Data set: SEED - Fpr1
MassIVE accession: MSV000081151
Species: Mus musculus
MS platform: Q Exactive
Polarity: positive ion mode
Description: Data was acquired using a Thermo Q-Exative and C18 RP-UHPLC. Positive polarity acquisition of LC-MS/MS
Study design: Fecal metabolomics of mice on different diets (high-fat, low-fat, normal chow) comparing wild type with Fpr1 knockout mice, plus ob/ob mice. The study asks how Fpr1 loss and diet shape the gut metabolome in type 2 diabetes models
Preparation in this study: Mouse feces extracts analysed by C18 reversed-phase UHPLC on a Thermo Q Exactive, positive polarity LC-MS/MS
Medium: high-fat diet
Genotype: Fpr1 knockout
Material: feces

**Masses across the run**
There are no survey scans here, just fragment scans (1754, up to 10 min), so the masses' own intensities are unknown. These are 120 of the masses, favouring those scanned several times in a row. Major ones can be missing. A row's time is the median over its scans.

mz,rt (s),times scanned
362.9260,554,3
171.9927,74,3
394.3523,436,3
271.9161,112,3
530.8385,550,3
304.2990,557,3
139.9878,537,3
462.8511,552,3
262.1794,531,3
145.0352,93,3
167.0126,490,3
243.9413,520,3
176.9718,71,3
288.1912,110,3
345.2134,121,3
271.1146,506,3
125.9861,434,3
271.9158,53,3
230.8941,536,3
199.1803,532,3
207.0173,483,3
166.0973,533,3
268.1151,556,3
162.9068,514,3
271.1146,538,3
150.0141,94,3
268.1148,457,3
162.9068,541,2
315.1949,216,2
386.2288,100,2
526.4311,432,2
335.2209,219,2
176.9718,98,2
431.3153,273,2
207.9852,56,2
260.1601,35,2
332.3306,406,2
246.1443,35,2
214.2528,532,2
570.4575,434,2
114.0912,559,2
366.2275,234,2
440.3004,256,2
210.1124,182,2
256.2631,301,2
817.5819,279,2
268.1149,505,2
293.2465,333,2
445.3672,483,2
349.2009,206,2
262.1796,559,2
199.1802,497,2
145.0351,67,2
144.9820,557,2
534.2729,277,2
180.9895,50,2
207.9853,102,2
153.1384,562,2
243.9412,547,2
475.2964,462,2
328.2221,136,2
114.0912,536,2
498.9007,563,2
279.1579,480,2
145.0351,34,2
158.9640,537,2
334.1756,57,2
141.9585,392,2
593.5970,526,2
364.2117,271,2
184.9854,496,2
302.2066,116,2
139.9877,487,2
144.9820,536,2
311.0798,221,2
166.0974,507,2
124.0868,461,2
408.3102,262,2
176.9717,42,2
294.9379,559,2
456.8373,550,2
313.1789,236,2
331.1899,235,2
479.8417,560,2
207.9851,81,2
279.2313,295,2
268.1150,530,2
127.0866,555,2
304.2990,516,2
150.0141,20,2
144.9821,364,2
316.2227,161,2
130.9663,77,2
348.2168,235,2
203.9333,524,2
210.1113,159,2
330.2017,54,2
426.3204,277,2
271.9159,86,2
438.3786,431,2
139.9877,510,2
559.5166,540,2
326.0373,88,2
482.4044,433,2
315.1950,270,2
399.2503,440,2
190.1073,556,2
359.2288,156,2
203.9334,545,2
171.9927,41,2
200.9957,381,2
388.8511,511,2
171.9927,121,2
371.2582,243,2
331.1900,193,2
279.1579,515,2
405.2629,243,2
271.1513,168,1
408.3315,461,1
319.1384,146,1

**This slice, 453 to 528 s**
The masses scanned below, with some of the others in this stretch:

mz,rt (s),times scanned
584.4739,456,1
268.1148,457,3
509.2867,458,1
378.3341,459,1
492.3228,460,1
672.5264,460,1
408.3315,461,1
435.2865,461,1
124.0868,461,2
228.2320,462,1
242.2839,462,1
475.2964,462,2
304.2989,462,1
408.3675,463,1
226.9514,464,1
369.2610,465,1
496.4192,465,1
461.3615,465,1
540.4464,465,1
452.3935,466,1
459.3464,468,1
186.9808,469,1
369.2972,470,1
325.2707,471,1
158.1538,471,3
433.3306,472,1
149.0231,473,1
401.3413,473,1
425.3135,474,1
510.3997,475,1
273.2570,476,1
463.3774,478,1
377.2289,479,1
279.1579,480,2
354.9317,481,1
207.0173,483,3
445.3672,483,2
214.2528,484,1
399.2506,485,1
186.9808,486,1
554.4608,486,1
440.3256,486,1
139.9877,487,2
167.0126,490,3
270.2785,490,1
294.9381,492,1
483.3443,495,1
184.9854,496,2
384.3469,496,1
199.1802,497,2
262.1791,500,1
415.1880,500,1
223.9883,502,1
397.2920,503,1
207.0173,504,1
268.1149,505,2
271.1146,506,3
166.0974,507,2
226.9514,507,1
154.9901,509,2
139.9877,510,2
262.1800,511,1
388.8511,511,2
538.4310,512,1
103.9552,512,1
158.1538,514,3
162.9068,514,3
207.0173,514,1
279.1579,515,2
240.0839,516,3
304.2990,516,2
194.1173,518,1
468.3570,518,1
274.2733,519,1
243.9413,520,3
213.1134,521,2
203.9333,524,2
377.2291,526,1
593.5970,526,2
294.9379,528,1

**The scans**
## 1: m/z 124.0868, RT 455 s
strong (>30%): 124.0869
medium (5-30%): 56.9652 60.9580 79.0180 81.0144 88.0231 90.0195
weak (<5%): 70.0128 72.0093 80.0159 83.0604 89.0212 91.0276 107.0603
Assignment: Best ion formula, uncertain: C6H10N3+.

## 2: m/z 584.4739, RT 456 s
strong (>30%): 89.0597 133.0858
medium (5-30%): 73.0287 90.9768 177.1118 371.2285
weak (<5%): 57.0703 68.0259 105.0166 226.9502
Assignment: Tentatively CCCCCCCCCCCCCCOCCOCCOCCOCCOCCOCCOCCOCCO or a related isomer (C30H62O9, [M+NH4]+). Estimated probability 0.60. Likely class: Organooxygen compounds.
Fragment ions: 57.0703 C4H9+; 73.0287 C3H5O2+; 89.0597 C4H9O2+; 133.0858 C6H13O3+; 177.1118 C8H17O4+; 371.2285 C16H35O9+

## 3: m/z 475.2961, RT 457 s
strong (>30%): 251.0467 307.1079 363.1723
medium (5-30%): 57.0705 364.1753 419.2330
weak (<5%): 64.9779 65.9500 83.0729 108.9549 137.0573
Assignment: Tentatively bis(2,4-ditert-butylphenyl) hydrogen phosphate, CC(C)(C)c1ccc(OP(=O)(O)Oc2ccc(C(C)(C)C)cc2C(C)(C)C)c(C(C)(C)C)c1 (C28H43O4P, [M+H]+). Estimated probability 0.58. Likely class: Organic phosphoric acids and derivatives.
Ranked candidates for C28H43O4P [M+H]+: bis(2,4-ditert-butylphenyl) hydrogen phosphate, CC(C)(C)c1ccc(OP(=O)(O)Oc2ccc(C(C)(C)C)cc2C(C)(C)C)c(C(C)(C)C)c1, p=0.58; none of these, p=0.42
Fragment ions: 57.0705 C4H9+; 251.0467 C12H12O4P+; 363.1723 C20H28O4P+; 419.2330 C24H36O4P+ (loss of C4H8)

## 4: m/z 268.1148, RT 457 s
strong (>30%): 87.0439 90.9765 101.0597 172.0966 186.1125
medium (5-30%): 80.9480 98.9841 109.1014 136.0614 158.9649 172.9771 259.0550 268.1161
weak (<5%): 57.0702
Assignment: Fragments with one fitting formula: 172.0966 C8H14NO3+, 136.0614 C5H6N5+, 109.1014 C8H13+, 101.0597 C5H9O2+, 87.0439 C4H7O2+. No formula scored well. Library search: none.

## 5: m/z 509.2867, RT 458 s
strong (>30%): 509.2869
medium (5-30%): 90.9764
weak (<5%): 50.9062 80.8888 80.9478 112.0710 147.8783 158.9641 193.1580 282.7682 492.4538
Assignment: Composition C29H42NaO6+; not identified further. This ion alone may not settle the call.

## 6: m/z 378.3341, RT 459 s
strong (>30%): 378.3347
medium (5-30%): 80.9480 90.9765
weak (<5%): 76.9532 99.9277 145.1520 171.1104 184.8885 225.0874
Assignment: Composition C22H45NNaO2+; not identified further. This ion alone may not settle the call.

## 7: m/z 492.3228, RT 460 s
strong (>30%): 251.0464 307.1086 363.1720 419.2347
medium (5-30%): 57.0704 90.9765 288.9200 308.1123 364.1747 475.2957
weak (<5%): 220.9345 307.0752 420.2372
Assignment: Appears at about the same time as scan 3, and together they fit one molecule, C28H43O4P, as [M+H]+ there and [M+NH4]+ here. Tentatively bis(2,4-ditert-butylphenyl) hydrogen phosphate, CC(C)(C)c1ccc(OP(=O)(O)Oc2ccc(C(C)(C)C)cc2C(C)(C)C)c(C(C)(C)C)c1 (C28H43O4P, [M+NH4]+). Estimated probability 0.64. Likely class: Organic phosphoric acids and derivatives.
Ranked candidates for C28H43O4P [M+NH4]+: bis(2,4-ditert-butylphenyl) hydrogen phosphate, CC(C)(C)c1ccc(OP(=O)(O)Oc2ccc(C(C)(C)C)cc2C(C)(C)C)c(C(C)(C)C)c1, p=0.64; bis(2,6-ditert-butylphenyl) hydrogen phosphate, CC(C)(C)c1cccc(C(C)(C)C)c1OP(=O)(O)Oc1c(C(C)(C)C)cccc1C(C)(C)C, p=0.04; bis(3,5-ditert-butylphenyl) hydrogen phosphate, CC(C)(C)c1cc(OP(=O)(O)Oc2cc(C(C)(C)C)cc(C(C)(C)C)c2)cc(C(C)(C)C)c1, p=0.03; none of these, p=0.29
Fragment ions: 57.0704 C4H9+; 251.0464 C12H12O4P+; 307.1086 C16H20O4P+; 363.1720 C20H28O4P+; 419.2347 C24H36O4P+ (loss of C4H11N); 475.2957 C28H44O4P+ (loss of NH3)

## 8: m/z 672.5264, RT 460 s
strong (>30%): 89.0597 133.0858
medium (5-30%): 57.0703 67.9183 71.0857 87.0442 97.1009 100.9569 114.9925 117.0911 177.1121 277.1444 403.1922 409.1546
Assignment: Tentatively CCCCCCCCCCCCCCOCCOCCOCCOCCOCCOCCOCCOCCOCCOCCO or a related isomer (C34H70O11, [M+NH4]+). Estimated probability 0.58. Likely class: Organooxygen compounds.
Fragment ions: 57.0703 C4H9+; 71.0857 C5H11+; 87.0442 C4H7O2+; 89.0597 C4H9O2+; 97.1009 C7H13+; 117.0911 C6H13O2+; 133.0858 C6H13O3+; 177.1121 C8H17O4+; 277.1444 C16H21O4+

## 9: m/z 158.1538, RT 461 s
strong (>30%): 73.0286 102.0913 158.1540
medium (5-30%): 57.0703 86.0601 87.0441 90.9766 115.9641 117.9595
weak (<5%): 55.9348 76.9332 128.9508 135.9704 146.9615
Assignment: Best ion formula, uncertain: C9H20NO+.

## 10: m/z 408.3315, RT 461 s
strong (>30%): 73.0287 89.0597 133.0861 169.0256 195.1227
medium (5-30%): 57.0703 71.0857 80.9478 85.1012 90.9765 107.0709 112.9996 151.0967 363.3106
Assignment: Tentatively 2-[2-[2-(2-dodecoxyethoxy)ethoxy]ethoxy]ethyl formate, CCCCCCCCCCCCOCCOCCOCCOCCOC=O or a related isomer (C21H42O6, [M+NH4]+). Estimated probability 0.68. Likely class: Carboxylic acids and derivatives.
Fragment ions: 57.0703 C4H9+; 71.0857 C5H11+; 73.0287 C3H5O2+; 85.1012 C6H13+; 107.0709 C4H11O3+; 151.0967 C6H15O4+; 195.1227 C8H19O5+; 363.3106 C20H43O5+ (loss of CH3NO)

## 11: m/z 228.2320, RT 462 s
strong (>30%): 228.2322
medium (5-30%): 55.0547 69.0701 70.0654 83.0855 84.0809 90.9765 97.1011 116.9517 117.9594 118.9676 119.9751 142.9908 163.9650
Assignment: Ion C14H30NO+, likely [M+H]+ of C14H29NO; structure open.

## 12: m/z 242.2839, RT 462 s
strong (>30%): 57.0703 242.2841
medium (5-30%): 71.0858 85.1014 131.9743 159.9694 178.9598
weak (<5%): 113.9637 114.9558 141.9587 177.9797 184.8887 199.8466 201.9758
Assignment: Composition C16H36N+; not identified further. Estimated probability 0.96. Likely class: Organonitrogen compounds. This scan alone may not settle the call.
Fragment ions: 57.0703 C4H9+; 71.0858 C5H11+; 85.1014 C6H13+; 242.2841 precursor

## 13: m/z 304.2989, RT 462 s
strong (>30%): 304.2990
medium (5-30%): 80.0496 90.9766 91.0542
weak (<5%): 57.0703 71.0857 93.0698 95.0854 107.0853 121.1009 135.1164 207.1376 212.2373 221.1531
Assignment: [M]+ of C21H38N; probably Cetylpyridinium, CCCCCCCCCCCCCCCC[n+]1ccccc1 or a near isomer. Estimated probability 0.84. Likely class: Pyridines and derivatives. This scan alone may not settle the call.
Fragment ions: 57.0703 C4H9+; 71.0857 C5H11+; 80.0496 C5H6N+; 91.0542 C7H7+; 93.0698 C7H9+; 95.0854 C7H11+; 107.0853 C8H11+; 121.1009 C9H13+; 135.1164 C10H15+; 212.2373 C14H30N+ (loss of C7H8); 304.2990 precursor

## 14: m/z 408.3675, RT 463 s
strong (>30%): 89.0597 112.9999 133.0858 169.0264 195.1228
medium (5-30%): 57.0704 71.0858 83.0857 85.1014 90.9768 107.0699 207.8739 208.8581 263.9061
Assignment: Best ion formula, uncertain: C22H50NO5+. Estimated probability 0.66. Likely class: Organooxygen compounds.
Ranked candidates for C22H46O5 [M+NH4]+: 2-[2-[2-(2-tetradecoxyethoxy)ethoxy]ethoxy]ethanol, CCCCCCCCCCCCCCOCCOCCOCCOCCO, p=0.28; CCCCCCCCCCCCC(C)OCCOCCOCCOCCO (in silico), p=0.03; none of these, p=0.69
Fragment ions: 57.0704 C4H9+; 71.0858 C5H11+; 83.0857 C6H11+; 85.1014 C6H13+; 107.0699 C4H11O3+; 195.1228 C8H19O5+

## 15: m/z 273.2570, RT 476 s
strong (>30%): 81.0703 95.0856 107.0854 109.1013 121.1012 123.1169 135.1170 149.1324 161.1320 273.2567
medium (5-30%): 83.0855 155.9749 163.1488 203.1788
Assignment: Composition C20H33+; not identified further. Estimated probability 1.00.
Fragment ions: 81.0703 C6H9+; 83.0855 C6H11+; 95.0856 C7H11+; 107.0854 C8H11+; 109.1013 C8H13+; 121.1012 C9H13+; 123.1169 C9H15+; 135.1170 C10H15+; 149.1324 C11H17+; 161.1320 C12H17+; 163.1488 C12H19+; 203.1788 C15H23+ (loss of C5H10); 273.2567 precursor

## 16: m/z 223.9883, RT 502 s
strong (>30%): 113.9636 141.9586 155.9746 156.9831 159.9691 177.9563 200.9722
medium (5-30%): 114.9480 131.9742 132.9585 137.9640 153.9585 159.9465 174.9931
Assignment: Likely inorganic or metal-containing ion. Estimated probability 0.80.

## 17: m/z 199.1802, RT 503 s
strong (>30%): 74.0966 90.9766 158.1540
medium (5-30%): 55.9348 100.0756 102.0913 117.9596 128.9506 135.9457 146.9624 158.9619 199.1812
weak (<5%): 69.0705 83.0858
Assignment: Best ion formula, uncertain: C11H23N2O+. Estimated probability 0.64.
Fragment ions: 69.0705 C5H9+; 74.0966 C4H12N+; 83.0858 C6H11+; 100.0756 C5H10NO+ (loss of C6H13N); 102.0913 C5H12NO+ (loss of C6H11N); 158.1540 C9H20NO+ (loss of C2H3N); 199.1812 precursor

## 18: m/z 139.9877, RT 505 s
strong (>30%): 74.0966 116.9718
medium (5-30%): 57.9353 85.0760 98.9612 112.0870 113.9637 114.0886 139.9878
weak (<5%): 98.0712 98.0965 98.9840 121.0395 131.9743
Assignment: No formula scored well. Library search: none.

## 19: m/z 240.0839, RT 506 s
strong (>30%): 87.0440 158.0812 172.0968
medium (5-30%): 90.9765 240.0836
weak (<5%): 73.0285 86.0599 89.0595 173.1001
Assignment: Ion C9H15NNaO5+, likely [M+Na]+ of C9H15NO5; structure open. This ion alone may not settle the call. Estimated probability 0.77.
Fragment ions: 87.0440 C4H7O2+; 158.0812 C7H12NO3+ (loss of C2H3NaO2); 172.0968 C8H14NO3+ (loss of CHNaO2); 240.0836 precursor

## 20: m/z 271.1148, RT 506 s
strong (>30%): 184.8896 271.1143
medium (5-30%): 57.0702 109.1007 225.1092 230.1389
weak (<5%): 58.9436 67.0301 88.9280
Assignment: Losses from the precursor: CH2O2 to 225.1092. Fragments with one fitting formula: 109.1007 C8H13+, 57.0702 C4H9+. No formula scored well. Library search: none.

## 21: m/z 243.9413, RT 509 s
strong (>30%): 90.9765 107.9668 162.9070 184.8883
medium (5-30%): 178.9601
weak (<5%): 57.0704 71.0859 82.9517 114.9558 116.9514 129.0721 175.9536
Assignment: Likely inorganic or metal-containing ion. Estimated probability 0.80.

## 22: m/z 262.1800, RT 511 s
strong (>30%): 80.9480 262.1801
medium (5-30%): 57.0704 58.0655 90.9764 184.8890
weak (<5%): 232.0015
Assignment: Composition C16H24NO2+; not identified further. This scan alone may not settle the call.

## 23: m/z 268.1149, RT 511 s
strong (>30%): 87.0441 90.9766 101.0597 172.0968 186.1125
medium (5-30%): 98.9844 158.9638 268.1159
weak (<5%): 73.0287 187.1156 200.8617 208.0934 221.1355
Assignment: Fragments with one fitting formula: 172.0968 C8H14NO3+, 101.0597 C5H9O2+, 87.0441 C4H7O2+. No formula scored well. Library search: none.

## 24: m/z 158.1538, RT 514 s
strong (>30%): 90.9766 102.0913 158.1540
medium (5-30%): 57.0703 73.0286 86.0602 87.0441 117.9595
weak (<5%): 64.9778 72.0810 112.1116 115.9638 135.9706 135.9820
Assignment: Best ion formula, uncertain: C9H20NO+.

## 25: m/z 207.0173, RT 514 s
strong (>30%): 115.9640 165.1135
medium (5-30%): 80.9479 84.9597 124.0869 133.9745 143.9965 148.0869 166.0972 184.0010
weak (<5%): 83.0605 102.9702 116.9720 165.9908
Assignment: No formula scored well. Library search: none.

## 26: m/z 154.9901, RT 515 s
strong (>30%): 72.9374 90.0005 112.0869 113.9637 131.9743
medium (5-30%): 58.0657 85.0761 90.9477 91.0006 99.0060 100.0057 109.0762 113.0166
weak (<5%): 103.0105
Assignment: Probably not a sample metabolite as such: iron adduct ion, FeC4H7N2O+. Estimated probability 0.95.

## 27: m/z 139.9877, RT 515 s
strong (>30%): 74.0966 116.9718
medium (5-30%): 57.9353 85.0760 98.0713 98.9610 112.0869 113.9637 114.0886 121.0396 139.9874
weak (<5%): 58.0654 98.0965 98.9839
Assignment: No formula scored well. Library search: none.

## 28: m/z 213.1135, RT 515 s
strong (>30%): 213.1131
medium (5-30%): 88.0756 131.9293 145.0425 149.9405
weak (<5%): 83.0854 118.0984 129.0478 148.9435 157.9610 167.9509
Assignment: Likely inorganic or metal-containing ion. This scan alone may not settle the call. Estimated probability 0.78.

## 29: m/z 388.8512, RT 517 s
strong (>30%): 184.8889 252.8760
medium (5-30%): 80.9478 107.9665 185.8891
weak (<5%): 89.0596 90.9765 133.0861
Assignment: Likely inorganic or metal-containing ion. Estimated probability 0.80.

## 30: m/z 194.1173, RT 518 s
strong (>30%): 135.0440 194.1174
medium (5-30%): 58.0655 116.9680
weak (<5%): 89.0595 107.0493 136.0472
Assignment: Tentatively (4-carboxyphenyl)methyl-trimethylazanium, C[N+](C)(C)Cc1ccc(C(=O)O)cc1 (C11H16NO2, [M]+). Estimated probability 0.57.
Ranked candidates for C11H16NO2 [M]+: (4-carboxyphenyl)methyl-trimethylazanium, C[N+](C)(C)Cc1ccc(C(=O)O)cc1, p=0.57; (3-carboxyphenyl)methyl-trimethylazanium, C[N+](C)(C)Cc1cccc(C(=O)O)c1, p=0.06; none of these, p=0.37
Fragment ions: 58.0655 C3H8N+; 107.0493 C7H7O+ (loss of C4H9NO); 135.0440 C8H7O2+ (loss of C3H9N); 194.1174 precursor

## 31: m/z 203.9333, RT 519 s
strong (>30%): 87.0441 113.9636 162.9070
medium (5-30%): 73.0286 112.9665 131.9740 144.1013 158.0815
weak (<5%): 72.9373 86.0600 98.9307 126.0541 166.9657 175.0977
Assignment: No formula scored well. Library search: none.

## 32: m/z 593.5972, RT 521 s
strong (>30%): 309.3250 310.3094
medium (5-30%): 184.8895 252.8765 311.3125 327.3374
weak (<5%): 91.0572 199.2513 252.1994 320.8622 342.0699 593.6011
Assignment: [M+H]+ of C38H76N2O2; probably CCCCCCCCCCCCCCCCCC(=O)NCCNC(=O)CCCCCCCCCCCCCCCCC or a near isomer. Estimated probability 0.74. Likely class: Fatty Acyls.
Fragment ions: 310.3094 C20H40NO+; 327.3374 C20H43N2O+; 593.6011 precursor

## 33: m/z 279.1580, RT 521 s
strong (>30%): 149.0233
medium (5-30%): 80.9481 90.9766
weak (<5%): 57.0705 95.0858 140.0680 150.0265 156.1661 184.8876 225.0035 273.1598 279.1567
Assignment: Candidate ion formulas, none certain: C16H23O4+ 0.25. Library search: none.

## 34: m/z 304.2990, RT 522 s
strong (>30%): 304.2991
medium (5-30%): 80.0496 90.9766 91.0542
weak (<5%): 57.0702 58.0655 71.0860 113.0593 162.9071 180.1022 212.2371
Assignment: Tentatively Benzododecinium, CCCCCCCCCCCC[N+](C)(C)Cc1ccccc1 or a related isomer (C21H38N, [M]+). Estimated probability 0.52.
Fragment ions: 57.0702 C4H9+; 58.0655 C3H8N+; 80.0496 C5H6N+; 91.0542 C7H7+; 212.2371 C14H30N+ (loss of C7H8); 304.2991 precursor

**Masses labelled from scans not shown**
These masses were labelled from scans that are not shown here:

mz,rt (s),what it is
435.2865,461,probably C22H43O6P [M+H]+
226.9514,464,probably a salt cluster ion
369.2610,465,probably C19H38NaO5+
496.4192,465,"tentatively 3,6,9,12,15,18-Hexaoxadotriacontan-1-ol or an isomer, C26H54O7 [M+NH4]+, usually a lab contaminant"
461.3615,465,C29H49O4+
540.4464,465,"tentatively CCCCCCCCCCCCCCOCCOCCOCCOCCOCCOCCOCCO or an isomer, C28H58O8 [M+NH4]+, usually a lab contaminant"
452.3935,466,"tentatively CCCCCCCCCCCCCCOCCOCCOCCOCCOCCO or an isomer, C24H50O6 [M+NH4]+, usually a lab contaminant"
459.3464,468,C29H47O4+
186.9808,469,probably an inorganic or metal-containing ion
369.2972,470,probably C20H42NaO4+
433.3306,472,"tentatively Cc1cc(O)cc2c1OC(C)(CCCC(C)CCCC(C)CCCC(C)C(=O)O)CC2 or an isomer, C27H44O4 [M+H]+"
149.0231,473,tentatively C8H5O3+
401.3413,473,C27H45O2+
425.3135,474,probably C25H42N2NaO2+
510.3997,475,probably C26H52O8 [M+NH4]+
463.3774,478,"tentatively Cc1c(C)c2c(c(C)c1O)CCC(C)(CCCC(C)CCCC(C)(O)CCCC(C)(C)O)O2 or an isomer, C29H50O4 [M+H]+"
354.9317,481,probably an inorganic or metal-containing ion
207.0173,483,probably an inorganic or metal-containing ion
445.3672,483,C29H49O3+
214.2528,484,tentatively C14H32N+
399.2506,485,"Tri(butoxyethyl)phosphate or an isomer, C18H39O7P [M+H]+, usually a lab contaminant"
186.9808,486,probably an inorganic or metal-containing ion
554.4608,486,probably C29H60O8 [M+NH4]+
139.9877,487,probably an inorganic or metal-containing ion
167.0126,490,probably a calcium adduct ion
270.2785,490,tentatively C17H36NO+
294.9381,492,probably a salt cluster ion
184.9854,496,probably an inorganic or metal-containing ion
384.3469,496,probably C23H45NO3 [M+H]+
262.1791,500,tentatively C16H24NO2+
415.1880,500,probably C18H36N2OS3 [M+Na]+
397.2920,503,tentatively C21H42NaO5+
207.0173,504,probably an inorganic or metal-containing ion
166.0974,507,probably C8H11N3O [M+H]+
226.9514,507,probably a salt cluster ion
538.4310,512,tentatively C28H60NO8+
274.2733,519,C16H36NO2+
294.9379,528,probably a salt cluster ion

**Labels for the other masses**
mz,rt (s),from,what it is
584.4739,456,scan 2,"tentatively CCCCCCCCCCCCCCOCCOCCOCCOCCOCCOCCOCCOCCO or an isomer, C30H62O9 [M+NH4]+, usually a lab contaminant"
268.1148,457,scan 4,unlabelled
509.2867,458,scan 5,probably C29H42NaO6+
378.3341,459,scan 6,probably C22H45NNaO2+
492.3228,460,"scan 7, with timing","probably [M+NH4]+ of the molecule that gives 475.2964 (C28H43O4P), usually a lab contaminant"
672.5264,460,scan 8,"tentatively CCCCCCCCCCCCCCOCCOCCOCCOCCOCCOCCOCCOCCOCCOCCO or an isomer, C34H70O11 [M+NH4]+, usually a lab contaminant"
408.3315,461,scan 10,"tentatively 2-[2-[2-(2-dodecoxyethoxy)ethoxy]ethoxy]ethyl formate or an isomer, C21H42O6 [M+NH4]+, usually a lab contaminant"
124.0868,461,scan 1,tentatively C6H10N3+
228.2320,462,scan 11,probably C14H29NO [M+H]+
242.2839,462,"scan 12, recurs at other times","probably C16H36N+ (perhaps background, or a peak's tail)"
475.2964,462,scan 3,"tentatively bis(2,4-ditert-butylphenyl) hydrogen phosphate, C28H43O4P [M+H]+, usually a lab contaminant"
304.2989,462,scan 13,"likely Cetylpyridinium or an isomer, C21H38N [M]+, usually a lab contaminant"
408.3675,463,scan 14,"tentatively C22H50NO5+, in a PEG-type series, so probably a contaminant"
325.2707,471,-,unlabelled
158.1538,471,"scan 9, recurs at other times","tentatively C9H20NO+ (perhaps background, or a peak's tail)"
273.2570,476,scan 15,C20H33+
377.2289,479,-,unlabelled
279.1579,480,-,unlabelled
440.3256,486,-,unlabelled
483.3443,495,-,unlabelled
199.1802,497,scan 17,tentatively C11H23N2O+
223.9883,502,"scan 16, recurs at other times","probably an inorganic or metal-containing ion (perhaps background, or a peak's tail)"
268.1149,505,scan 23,unlabelled
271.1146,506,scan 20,unlabelled
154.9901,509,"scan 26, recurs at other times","probably an iron adduct ion (perhaps background, or a peak's tail)"
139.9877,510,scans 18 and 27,unlabelled
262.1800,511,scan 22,probably C16H24NO2+
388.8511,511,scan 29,probably an inorganic or metal-containing ion
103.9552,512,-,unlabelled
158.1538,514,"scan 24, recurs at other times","tentatively C9H20NO+ (perhaps background, or a peak's tail)"
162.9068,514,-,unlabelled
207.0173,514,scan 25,unlabelled
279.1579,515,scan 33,unlabelled
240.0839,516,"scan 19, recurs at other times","probably C9H15NO5 [M+Na]+ (perhaps background, or a peak's tail)"
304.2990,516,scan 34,"tentatively Benzododecinium or an isomer, C21H38N [M]+, usually a lab contaminant"
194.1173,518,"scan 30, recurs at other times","tentatively (4-carboxyphenyl)methyl-trimethylazanium, C11H16NO2 [M]+, usually a lab contaminant (perhaps background, or a peak's tail)"
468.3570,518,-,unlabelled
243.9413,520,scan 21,probably an inorganic or metal-containing ion
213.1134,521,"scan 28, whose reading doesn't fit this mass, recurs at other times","unlabelled (perhaps background, or a peak's tail)"
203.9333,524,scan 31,unlabelled
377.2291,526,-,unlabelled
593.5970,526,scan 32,"likely CCCCCCCCCCCCCCCCCC(=O)NCCNC(=O)CCCCCCCCCCCCCCCCC or an isomer, C38H76N2O2 [M+H]+, usually a lab contaminant"

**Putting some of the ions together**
- At 462 s, 2 masses probably come from one molecule, tentatively bis(2,4-ditert-butylphenyl) hydrogen phosphate (C28H43O4P), usually a lab contaminant: 475.2964 [M+H]+ and 492.3228 [M+NH4]+.